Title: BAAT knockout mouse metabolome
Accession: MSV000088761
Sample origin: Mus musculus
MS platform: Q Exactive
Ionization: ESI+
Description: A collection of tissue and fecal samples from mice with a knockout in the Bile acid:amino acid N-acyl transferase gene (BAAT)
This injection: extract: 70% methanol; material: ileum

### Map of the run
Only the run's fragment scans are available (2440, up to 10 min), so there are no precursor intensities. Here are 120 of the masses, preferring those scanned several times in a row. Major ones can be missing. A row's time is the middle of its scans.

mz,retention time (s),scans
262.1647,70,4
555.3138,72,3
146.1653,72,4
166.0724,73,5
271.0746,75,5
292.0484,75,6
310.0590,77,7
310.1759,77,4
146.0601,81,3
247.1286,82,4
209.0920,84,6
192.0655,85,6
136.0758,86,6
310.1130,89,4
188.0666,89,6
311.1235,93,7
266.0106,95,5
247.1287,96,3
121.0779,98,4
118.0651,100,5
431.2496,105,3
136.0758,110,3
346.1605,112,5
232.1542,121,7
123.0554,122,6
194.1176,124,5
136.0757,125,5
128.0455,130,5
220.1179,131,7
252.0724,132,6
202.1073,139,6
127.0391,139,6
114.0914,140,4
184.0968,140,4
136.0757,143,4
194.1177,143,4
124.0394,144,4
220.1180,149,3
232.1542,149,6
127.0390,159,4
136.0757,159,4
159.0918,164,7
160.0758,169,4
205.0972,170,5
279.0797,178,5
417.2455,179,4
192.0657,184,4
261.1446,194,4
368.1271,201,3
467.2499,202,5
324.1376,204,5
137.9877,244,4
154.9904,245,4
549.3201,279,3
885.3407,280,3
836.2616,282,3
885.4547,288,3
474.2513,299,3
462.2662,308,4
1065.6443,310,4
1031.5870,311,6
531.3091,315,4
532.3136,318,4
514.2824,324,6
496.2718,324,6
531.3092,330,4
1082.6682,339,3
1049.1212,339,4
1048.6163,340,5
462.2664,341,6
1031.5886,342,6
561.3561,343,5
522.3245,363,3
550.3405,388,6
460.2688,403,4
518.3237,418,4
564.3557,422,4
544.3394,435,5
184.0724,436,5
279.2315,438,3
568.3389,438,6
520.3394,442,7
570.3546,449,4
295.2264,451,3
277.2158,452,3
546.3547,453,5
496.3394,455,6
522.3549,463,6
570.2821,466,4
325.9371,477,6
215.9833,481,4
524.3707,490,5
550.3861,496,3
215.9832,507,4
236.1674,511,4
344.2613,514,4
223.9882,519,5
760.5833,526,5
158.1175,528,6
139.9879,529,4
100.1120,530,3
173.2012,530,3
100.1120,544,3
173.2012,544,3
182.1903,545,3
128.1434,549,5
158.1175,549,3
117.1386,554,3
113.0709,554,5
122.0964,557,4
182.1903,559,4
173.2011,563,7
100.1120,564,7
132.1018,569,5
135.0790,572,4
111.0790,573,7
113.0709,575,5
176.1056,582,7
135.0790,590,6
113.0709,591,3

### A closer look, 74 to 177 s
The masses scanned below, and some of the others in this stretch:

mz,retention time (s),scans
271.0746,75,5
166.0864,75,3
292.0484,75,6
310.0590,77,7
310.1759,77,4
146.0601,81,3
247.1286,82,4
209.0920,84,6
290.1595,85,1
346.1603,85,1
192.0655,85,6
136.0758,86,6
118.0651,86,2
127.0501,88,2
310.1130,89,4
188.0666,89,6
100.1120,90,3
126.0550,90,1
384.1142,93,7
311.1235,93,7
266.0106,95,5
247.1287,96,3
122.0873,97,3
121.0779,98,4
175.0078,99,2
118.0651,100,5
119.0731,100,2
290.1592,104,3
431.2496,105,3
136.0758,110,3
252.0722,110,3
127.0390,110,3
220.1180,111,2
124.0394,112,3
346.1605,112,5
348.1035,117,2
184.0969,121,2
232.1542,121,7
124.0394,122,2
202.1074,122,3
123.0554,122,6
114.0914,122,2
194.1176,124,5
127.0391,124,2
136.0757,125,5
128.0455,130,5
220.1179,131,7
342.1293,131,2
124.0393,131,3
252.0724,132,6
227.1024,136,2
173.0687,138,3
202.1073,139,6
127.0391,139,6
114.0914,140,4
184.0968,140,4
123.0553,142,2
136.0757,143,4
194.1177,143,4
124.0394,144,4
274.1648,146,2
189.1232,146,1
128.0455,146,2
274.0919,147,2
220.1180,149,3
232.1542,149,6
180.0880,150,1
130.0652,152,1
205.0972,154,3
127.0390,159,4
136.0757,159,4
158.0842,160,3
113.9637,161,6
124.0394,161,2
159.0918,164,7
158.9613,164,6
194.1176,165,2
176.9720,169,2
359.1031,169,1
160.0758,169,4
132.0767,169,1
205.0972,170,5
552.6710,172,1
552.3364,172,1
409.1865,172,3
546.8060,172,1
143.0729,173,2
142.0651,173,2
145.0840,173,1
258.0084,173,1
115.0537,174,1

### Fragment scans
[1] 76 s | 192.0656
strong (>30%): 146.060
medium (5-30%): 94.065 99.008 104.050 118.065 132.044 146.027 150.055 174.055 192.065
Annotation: Ion formula C10H10NO3+; adduct and structure open. Estimated probability 1.00.
Assigned peaks: 94.065 = C6H8N+ loss of C4H2O3; 99.008 = C4H3O3+ loss of C6H7N; 104.050 = C7H6N+ loss of C3H4O3; 118.065 = C8H8N+ loss of C2H2O3; 132.044 = C8H6NO+ loss of C2H4O2; 146.060 = C9H8NO+ loss of CH2O2; 150.055 = C8H8NO2+ loss of C2H2O; 174.055 = C10H8NO2+ loss of H2O; 192.065 = C10H10NO3+ precursor

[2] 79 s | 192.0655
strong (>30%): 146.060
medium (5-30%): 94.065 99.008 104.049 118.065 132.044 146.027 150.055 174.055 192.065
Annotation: Ion formula C10H10NO3+; adduct and structure open. Estimated probability 1.00.
Assigned peaks: 94.065 = C6H8N+ loss of C4H2O3; 99.008 = C4H3O3+ loss of C6H7N; 104.049 = C7H6N+ loss of C3H4O3; 118.065 = C8H8N+ loss of C2H2O3; 132.044 = C8H6NO+ loss of C2H4O2; 146.060 = C9H8NO+ loss of CH2O2; 150.055 = C8H8NO2+ loss of C2H2O; 174.055 = C10H8NO2+ loss of H2O; 192.065 = C10H10NO3+ precursor

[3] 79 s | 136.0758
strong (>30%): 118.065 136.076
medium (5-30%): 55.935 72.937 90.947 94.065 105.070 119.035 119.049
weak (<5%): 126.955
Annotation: Ion formula C8H10NO+; adduct and structure open. Possibly formed in the source. Estimated probability 1.00.
Assigned peaks: 94.065 = C6H8N+ loss of C2H2O; 118.065 = C8H8N+ loss of H2O; 119.049 = C8H7O+ loss of NH3; 136.076 = C8H10NO+ precursor

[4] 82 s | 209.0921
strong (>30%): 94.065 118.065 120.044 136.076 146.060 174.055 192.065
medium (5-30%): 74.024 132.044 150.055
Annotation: Putatively Kynurenine (C10H12N2O3, [M+H]+): Nc1ccccc1C(=O)CC(N)C(=O)O.
Assigned peaks: 74.024 = C2H4NO2+; 94.065 = C6H8N+; 118.065 = C8H8N+ loss of C2H5NO3; 120.044 = C7H6NO+ loss of C3H7NO2; 132.044 = C8H6NO+ loss of C2H7NO2; 136.076 = C8H10NO+ loss of C2H3NO2; 146.060 = C9H8NO+ loss of CH5NO2; 150.055 = C8H8NO2+ loss of C2H5NO; 174.055 = C10H8NO2+ loss of H2O + NH3; 192.065 = C10H10NO3+ loss of NH3

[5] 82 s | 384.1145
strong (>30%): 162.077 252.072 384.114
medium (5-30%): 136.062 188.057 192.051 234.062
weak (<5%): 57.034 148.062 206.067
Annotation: Putatively S-N6-succinyladenosine (C14H17N5O8, [M+H]+): O=C(O)CC(Nc1ncnc2c1ncn2C1OC(CO)C(O)C1O)C(=O)O.
Assigned peaks: 136.062 = C5H6N5+ protonated adenine; 148.062 = C6H6N5+; 162.077 = C7H8N5+; 188.057 = C8H6N5O+; 192.051 = C7H6N5O2+; 206.067 = C8H8N5O2+; 234.062 = C9H8N5O3+; 252.072 = C9H10N5O4+; 384.114 = C14H18N5O8+ precursor

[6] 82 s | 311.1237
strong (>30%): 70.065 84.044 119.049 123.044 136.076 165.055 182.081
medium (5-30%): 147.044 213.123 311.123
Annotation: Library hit: Glutamyltyrosine; C14H18N2O6; [M+H]+; NC(CCC(=O)NC(Cc1ccc(O)cc1)C(=O)O)C(=O)O. Class: Carboxylic acids and derivatives.
Assigned peaks: 84.044 = C4H6NO+; 119.049 = C8H7O+; 123.044 = C7H7O2+; 136.076 = C8H10NO+ tyrosine immonium; 147.044 = C9H7O2+; 165.055 = C9H9O3+; 182.081 = C9H12NO3+; 311.123 = C14H19N2O6+ precursor

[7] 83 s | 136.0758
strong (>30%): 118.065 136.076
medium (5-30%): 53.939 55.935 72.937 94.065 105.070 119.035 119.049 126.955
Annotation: Ion formula C8H10NO+; adduct and structure open. Possibly formed in the source. Estimated probability 1.00.
Assigned peaks: 94.065 = C6H8N+ loss of C2H2O; 118.065 = C8H8N+ loss of H2O; 119.049 = C8H7O+ loss of NH3; 136.076 = C8H10NO+ precursor

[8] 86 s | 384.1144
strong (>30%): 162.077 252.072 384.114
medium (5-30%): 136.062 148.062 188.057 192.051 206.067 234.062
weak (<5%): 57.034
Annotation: Putatively S-N6-succinyladenosine (C14H17N5O8, [M+H]+): O=C(O)CC(Nc1ncnc2c1ncn2C1OC(CO)C(O)C1O)C(=O)O. Class: Nucleosides, nucleotides, and analogues / Purine nucleosides.
Assigned peaks: 136.062 = C5H6N5+ protonated adenine; 148.062 = C6H6N5+; 162.077 = C7H8N5+; 188.057 = C8H6N5O+; 192.051 = C7H6N5O2+; 206.067 = C8H8N5O2+; 234.062 = C9H8N5O3+; 252.072 = C9H10N5O4+; 384.114 = C14H18N5O8+ precursor

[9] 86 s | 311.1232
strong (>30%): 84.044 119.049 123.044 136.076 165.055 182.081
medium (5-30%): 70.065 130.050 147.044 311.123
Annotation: [M+H]+ of Glutamyltyrosine (C14H18N2O6); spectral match. c1(CC(NC(=O)CCC(N)C(=O)O)C(=O)O)ccc(O)cc1 Isomers are not excluded.
Assigned peaks: 84.044 = C4H6NO+; 119.049 = C8H7O+; 123.044 = C7H7O2+; 130.050 = C5H8NO3+; 136.076 = C8H10NO+ tyrosine immonium; 147.044 = C9H7O2+; 165.055 = C9H9O3+; 182.081 = C9H12NO3+; 311.123 = C14H19N2O6+ precursor

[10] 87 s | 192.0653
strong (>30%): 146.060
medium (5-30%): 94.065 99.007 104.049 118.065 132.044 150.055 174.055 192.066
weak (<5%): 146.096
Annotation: Comes out with scan 4, and the two masses fit one molecule, C10H12N2O3, as [M+H]+ there and [M+H-NH3]+ here. The ion is then C10H10NO3+.
Assigned peaks: 94.065 = C6H8N+ loss of C4H2O3; 99.007 = C4H3O3+ loss of C6H7N; 104.049 = C7H6N+ loss of C3H4O3; 118.065 = C8H8N+ loss of C2H2O3; 132.044 = C8H6NO+ loss of C2H4O2; 146.060 = C9H8NO+ loss of CH2O2; 150.055 = C8H8NO2+ loss of C2H2O; 174.055 = C10H8NO2+ loss of H2O; 192.066 = C10H10NO3+ precursor

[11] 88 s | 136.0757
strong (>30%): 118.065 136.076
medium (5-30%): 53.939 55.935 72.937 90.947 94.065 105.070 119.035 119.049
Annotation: Ion formula C8H10NO+; adduct and structure open. Possibly formed in the source. Estimated probability 1.00.
Assigned peaks: 94.065 = C6H8N+ loss of C2H2O; 118.065 = C8H8N+ loss of H2O; 119.049 = C8H7O+ loss of NH3; 136.076 = C8H10NO+ precursor

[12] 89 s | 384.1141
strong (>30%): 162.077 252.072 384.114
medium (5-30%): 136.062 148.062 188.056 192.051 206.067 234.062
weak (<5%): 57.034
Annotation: Neutral formula C14H17N5O8 ([M+H]+); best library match S-N6-succinyladenosine, SMILES O=C(O)CC(Nc1ncnc2c1ncn2C1OC(CO)C(O)C1O)C(=O)O.
Assigned peaks: 136.062 = C5H6N5+ protonated adenine; 148.062 = C6H6N5+; 162.077 = C7H8N5+; 188.056 = C8H6N5O+; 192.051 = C7H6N5O2+; 206.067 = C8H8N5O2+; 252.072 = C9H10N5O4+; 384.114 = C14H18N5O8+ precursor

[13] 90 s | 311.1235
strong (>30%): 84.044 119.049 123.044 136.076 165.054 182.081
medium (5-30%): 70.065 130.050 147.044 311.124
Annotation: Glutamyltyrosine, C14H18N2O6, [M+H]+, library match (level 2). SMILES NC(CCC(=O)NC(Cc1ccc(O)cc1)C(=O)O)C(=O)O.
Assigned peaks: 84.044 = C4H6NO+; 119.049 = C8H7O+; 123.044 = C7H7O2+; 130.050 = C5H8NO3+; 136.076 = C8H10NO+ tyrosine immonium; 147.044 = C9H7O2+; 165.054 = C9H9O3+; 182.081 = C9H12NO3+; 311.124 = C14H19N2O6+ precursor

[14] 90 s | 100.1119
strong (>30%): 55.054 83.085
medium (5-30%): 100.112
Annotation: Ion formula C6H14N+; adduct and structure open. Estimated probability 1.00.
Assigned peaks: 55.054 = C4H7+ loss of C2H7N; 83.085 = C6H11+ loss of NH3; 100.112 = C6H14N+ precursor

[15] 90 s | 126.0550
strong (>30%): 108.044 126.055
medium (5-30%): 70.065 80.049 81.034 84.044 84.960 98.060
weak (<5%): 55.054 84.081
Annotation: Ion formula C6H8NO2+; adduct and structure open. Estimated probability 1.00.
Assigned peaks: 55.054 = C4H7+ loss of C2HNO2; 70.065 = C4H8N+ loss of C2O2; 80.049 = C5H6N+ loss of CH2O2; 81.034 = C5H5O+ loss of CH3NO; 84.044 = C4H6NO+ loss of C2H2O; 98.060 = C5H8NO+ loss of CO; 108.044 = C6H6NO+ loss of H2O; 126.055 = C6H8NO2+ precursor

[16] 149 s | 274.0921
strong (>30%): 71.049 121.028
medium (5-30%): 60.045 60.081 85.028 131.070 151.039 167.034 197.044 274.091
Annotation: [M+H-H2O]+ of C11H17NO8; best candidate, uncertain: 5-N-Acetyl-2-deoxy-2,3-didehydro-neuraminic acid, CC(=O)NC1C(O)C=C(C(=O)O)OC1C(O)C(O)CO. Estimated probability 0.54.
Chance of each structure: 0.54 5-N-Acetyl-2-deoxy-2,3-didehydro-neuraminic acid, CC(=O)NC1C(O)C=C(C(=O)O)OC1C(O)C(O)CO as [M+H-H2O]+; 0.22 N-acetylneuraminate, CC(=O)NC1C(O)CC(O)(C(=O)O)OC1C(O)C(O)CO as [M+H-2H2O]+; 0.24 other
Assigned peaks: 60.045 = C2H6NO+; 60.081 = C3H10N+; 71.049 = C4H7O+; 85.028 = C4H5O2+; 121.028 = C7H5O2+; 131.070 = C6H11O3+; 151.039 = C8H7O3+; 167.034 = C8H7O4+; 197.044 = C9H9O5+ loss of C2H7NO2; 274.091 = C11H16NO7+ precursor

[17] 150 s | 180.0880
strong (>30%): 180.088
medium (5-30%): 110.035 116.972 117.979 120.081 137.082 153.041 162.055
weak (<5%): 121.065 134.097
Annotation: Tentative composition C7H10N5O+.

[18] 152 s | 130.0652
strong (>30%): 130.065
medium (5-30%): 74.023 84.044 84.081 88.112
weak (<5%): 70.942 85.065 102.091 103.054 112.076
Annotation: Tentative composition C9H8N+. This spectrum alone may not be enough to confirm it.

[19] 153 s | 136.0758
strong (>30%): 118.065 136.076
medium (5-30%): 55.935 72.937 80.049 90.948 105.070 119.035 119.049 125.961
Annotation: Ion formula C8H10NO+; adduct and structure open.

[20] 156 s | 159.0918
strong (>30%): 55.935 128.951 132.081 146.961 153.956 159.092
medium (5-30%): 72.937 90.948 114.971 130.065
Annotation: Likely inorganic or metal-containing ion. Estimated probability 0.80.

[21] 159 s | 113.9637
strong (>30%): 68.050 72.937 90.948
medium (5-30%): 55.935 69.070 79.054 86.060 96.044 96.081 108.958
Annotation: Reads as iron adduct ion (FeC2H4NO+). Estimated probability 0.97.

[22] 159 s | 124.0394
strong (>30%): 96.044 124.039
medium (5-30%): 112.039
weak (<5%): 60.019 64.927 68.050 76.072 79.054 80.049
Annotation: Likely formula C6H5NO2 ([M+H]+, ion C6H6NO2+). Estimated probability 0.78.
Assigned peaks: 68.050 = C4H6N+ loss of C2O2; 80.049 = C5H6N+ loss of CO2; 96.044 = C5H6NO+ loss of CO; 124.039 = C6H6NO2+ precursor

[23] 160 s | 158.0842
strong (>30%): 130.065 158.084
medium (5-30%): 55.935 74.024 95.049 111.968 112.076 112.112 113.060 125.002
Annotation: Fragments with one fitting formula: 130.065 C9H8N+. Commonly read as 130.065 (indole methylene), though other structures fit.

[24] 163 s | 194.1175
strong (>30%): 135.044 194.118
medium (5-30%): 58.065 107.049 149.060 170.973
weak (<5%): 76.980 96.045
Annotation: [M]+ of C11H16NO2; best candidate, uncertain: (4-carboxyphenyl)methyl-trimethylazanium, C[N+](C)(C)Cc1ccc(C(=O)O)cc1. Estimated probability 0.56.
Chance of each structure for C11H16NO2 [M]+: 0.56 (4-carboxyphenyl)methyl-trimethylazanium, C[N+](C)(C)Cc1ccc(C(=O)O)cc1; 0.06 (3-carboxyphenyl)methyl-trimethylazanium, C[N+](C)(C)Cc1cccc(C(=O)O)c1; 0.38 other
Assigned peaks: 58.065 = C3H8N+; 96.045 = C5H6NO+ loss of C6H10O; 107.049 = C7H7O+ loss of C4H9NO; 135.044 = C8H7O2+ loss of C3H9N; 149.060 = C9H9O2+ loss of C2H7N; 194.118 = C11H16NO2+ precursor

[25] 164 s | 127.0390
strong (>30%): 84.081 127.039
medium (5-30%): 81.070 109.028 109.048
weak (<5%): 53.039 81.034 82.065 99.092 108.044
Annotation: Neutral losses: H2O to 109.028. Fragments with one fitting formula: 109.028 C6H5O2+, 81.034 C5H5O+, 53.039 C4H5+.

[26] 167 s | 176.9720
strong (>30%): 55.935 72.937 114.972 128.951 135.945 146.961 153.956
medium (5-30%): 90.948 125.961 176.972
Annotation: Likely inorganic or metal-containing ion. Estimated probability 0.80.

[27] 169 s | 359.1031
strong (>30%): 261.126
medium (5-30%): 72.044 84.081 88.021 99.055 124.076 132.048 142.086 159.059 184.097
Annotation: [M+H]+ of C11H23N2O7PS, probably Phosphopantetheine, CC(C)(COP(=O)(O)O)C(O)C(=O)NCCC(=O)NCCS. Estimated probability 0.80.
Chance of each structure for C11H23N2O7PS [M+H]+: 0.80 Phosphopantetheine, CC(C)(COP(=O)(O)O)C(O)C(=O)NCCC(=O)NCCS; 0.20 other
Assigned peaks: 72.044 = C3H6NO+; 84.081 = C5H10N+; 88.021 = C3H6NS+; 99.055 = C4H7N2O+; 124.076 = C7H10NO+; 132.048 = C5H10NOS+; 142.086 = C7H12NO2+; 159.059 = C6H11N2OS+; 184.097 = C9H14NO3+; 261.126 = C11H21N2O3S+ loss of H3PO4

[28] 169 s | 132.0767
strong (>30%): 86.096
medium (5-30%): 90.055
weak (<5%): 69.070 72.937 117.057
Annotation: Ion formula C4H10N3O2+; adduct and structure open. Some main peaks are unassigned, so the spectrum may be mixed.

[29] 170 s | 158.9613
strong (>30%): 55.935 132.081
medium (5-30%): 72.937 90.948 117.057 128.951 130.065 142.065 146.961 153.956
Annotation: Likely salt cluster ion. Estimated probability 0.80.

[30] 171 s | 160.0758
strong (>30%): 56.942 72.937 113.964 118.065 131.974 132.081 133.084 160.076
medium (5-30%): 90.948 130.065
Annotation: [M+H]+ of C10H9NO, probably Indole-3-acetaldehyde, O=CCc1c[nH]c2ccccc12.

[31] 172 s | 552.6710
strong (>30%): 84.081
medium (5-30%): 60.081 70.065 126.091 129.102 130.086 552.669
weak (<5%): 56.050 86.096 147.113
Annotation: Fragments with one fitting formula: 130.086 C6H12NO2+, 129.102 C6H13N2O+, 126.091 C7H12NO+, 84.081 C5H10N+, 70.065 C4H8N+, 60.081 C3H10N+. Commonly read as 84.081 (lysine or pipecolate immonium), though other structures fit.

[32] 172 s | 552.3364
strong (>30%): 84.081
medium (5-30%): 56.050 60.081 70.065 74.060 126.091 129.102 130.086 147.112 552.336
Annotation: Tentative composition C26H50NO11+. This spectrum alone may not be enough to confirm it. Estimated probability 0.61.

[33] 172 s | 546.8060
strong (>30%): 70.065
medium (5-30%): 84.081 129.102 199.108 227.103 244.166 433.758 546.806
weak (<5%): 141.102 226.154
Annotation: Fragments with one fitting formula: 129.102 C6H13N2O+, 84.081 C5H10N+, 70.065 C4H8N+. Commonly read as 84.081 (lysine or pipecolate immonium), 70.065 (proline immonium), though other structures fit.

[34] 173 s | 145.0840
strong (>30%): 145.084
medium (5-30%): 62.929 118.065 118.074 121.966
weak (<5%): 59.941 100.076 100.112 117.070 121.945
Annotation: Tentative composition C10H10N+. What was isolated is the M+1 isotope of that ion.

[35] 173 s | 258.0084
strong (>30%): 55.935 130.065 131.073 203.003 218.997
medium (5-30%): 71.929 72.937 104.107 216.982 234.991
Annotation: Reads as iron adduct ion (FeC11H10N2O2+). Estimated probability 0.83.

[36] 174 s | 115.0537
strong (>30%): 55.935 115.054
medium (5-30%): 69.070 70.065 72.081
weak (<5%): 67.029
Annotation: Unknown.

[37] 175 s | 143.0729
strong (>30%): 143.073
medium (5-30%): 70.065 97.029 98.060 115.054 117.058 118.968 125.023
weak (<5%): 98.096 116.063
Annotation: Neutral losses: HCN to 116.063. Fragments with one fitting formula: 115.054 C9H7+.

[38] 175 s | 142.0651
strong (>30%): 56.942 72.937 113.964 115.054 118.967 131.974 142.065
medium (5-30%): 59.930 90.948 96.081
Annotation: Comes out with scan 30, and together they fit one molecule, C10H9NO, as [M+H]+ there and [M+H-H2O]+ here. The ion is then C10H8N+.

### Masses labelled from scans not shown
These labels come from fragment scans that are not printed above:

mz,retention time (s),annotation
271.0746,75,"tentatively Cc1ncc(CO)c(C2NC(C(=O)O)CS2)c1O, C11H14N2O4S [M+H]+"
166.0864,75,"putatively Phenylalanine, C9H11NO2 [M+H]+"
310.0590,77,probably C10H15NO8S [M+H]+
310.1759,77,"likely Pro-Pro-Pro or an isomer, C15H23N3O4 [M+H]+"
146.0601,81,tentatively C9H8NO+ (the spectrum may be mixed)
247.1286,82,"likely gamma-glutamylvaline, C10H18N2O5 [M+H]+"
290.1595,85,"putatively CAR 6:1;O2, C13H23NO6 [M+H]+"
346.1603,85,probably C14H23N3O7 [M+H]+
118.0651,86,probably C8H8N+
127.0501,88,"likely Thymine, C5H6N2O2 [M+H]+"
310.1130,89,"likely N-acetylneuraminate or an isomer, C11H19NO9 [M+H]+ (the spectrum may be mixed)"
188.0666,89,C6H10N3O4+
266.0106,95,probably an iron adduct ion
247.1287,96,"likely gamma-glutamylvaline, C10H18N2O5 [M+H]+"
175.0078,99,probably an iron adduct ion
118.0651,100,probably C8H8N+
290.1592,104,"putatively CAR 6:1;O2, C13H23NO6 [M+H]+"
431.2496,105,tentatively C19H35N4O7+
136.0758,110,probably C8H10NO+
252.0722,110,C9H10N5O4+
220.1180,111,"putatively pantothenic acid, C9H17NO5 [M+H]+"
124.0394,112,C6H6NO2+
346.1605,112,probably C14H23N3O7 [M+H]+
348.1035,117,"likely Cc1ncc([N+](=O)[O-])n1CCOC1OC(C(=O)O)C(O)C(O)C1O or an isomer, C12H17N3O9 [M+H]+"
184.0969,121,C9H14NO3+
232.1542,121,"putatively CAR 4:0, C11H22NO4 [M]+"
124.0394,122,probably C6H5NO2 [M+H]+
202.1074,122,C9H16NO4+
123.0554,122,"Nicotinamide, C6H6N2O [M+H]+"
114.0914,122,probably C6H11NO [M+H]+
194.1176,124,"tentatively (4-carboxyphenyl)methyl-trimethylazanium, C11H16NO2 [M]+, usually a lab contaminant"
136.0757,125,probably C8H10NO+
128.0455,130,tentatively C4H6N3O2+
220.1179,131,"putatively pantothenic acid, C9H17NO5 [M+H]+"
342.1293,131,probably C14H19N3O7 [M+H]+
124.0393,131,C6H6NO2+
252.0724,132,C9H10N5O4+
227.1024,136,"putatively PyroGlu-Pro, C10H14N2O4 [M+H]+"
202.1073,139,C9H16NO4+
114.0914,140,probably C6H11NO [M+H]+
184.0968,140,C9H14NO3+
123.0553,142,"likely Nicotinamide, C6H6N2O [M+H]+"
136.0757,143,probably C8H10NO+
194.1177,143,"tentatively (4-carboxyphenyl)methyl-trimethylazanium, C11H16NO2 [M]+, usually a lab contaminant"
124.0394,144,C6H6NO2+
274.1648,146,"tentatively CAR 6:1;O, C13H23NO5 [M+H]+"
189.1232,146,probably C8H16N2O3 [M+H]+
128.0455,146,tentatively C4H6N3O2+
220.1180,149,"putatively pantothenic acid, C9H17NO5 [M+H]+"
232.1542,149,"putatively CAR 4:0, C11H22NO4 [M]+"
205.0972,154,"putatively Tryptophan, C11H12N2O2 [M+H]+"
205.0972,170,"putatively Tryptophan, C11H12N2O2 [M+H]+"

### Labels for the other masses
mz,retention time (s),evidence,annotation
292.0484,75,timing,probably [M+H-H2O]+ of the molecule that gives 310.0590 (C10H15NO8S)
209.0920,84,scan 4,"putatively Kynurenine, C10H12N2O3 [M+H]+"
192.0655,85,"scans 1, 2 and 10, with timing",probably [M+H-NH3]+ of the molecule that gives 209.0920 (putatively Kynurenine)
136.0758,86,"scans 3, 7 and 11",C8H10NO+
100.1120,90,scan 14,C6H14N+
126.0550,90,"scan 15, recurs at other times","C6H8NO2+ (perhaps background, or a peak's tail)"
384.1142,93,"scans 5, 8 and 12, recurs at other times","putatively S-N6-succinyladenosine, C14H17N5O8 [M+H]+ (perhaps background, or a peak's tail)"
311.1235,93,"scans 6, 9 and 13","putatively Glutamyltyrosine, C14H18N2O6 [M+H]+"
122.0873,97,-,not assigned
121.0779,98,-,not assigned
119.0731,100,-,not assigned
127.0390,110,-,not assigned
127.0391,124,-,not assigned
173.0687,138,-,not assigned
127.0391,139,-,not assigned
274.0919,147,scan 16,"tentatively 5-N-Acetyl-2-deoxy-2,3-didehydro-neuraminic acid, C11H17NO8 [M+H-H2O]+"
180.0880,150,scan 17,tentatively C7H10N5O+
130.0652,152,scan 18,tentatively C9H8N+
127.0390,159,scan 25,not assigned
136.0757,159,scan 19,probably C8H10NO+
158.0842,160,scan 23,not assigned
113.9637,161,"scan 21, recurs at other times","probably an iron adduct ion (perhaps background, or a peak's tail)"
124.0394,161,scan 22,probably C6H5NO2 [M+H]+
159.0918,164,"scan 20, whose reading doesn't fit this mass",not assigned
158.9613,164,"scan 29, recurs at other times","probably a salt cluster ion (perhaps background, or a peak's tail)"
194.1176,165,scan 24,"tentatively (4-carboxyphenyl)methyl-trimethylazanium, C11H16NO2 [M]+, usually a lab contaminant"
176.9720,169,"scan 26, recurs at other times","probably an inorganic or metal-containing ion (perhaps background, or a peak's tail)"
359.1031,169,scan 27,"likely Phosphopantetheine, C11H23N2O7PS [M+H]+"
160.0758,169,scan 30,"likely Indole-3-acetaldehyde, C10H9NO [M+H]+"
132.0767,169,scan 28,probably C4H10N3O2+ (the spectrum may be mixed)
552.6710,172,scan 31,not assigned
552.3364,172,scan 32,tentatively C26H50NO11+
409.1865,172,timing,probably [2M+H]+ of the molecule that gives 205.0972 (putatively Tryptophan)
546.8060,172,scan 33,not assigned
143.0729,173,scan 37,not assigned
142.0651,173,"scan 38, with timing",probably [M+H-H2O]+ of the molecule that gives 160.0758 (likely Indole-3-acetaldehyde)
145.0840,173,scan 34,perhaps an isotope peak of C10H10N+
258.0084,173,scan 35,probably an iron adduct ion
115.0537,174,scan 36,not assigned

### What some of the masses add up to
- At 77 s, 2 masses probably come from one molecule, C10H15NO8S: 310.0590 [M+H]+ and 292.0484 [M+H-H2O]+.
- At 84 s, 2 masses probably come from one molecule, putatively Kynurenine (C10H12N2O3): 209.0920 [M+H]+ and 192.0655 [M+H-NH3]+.
- At 169 s, 2 masses probably come from one molecule, likely Indole-3-acetaldehyde (C10H9NO): 160.0758 [M+H]+ and 142.0651 [M+H-H2O]+.
- At 170 s, 2 masses probably come from one molecule, putatively Tryptophan (C11H12N2O2): 205.0972 [M+H]+ and 409.1865 [2M+H]+.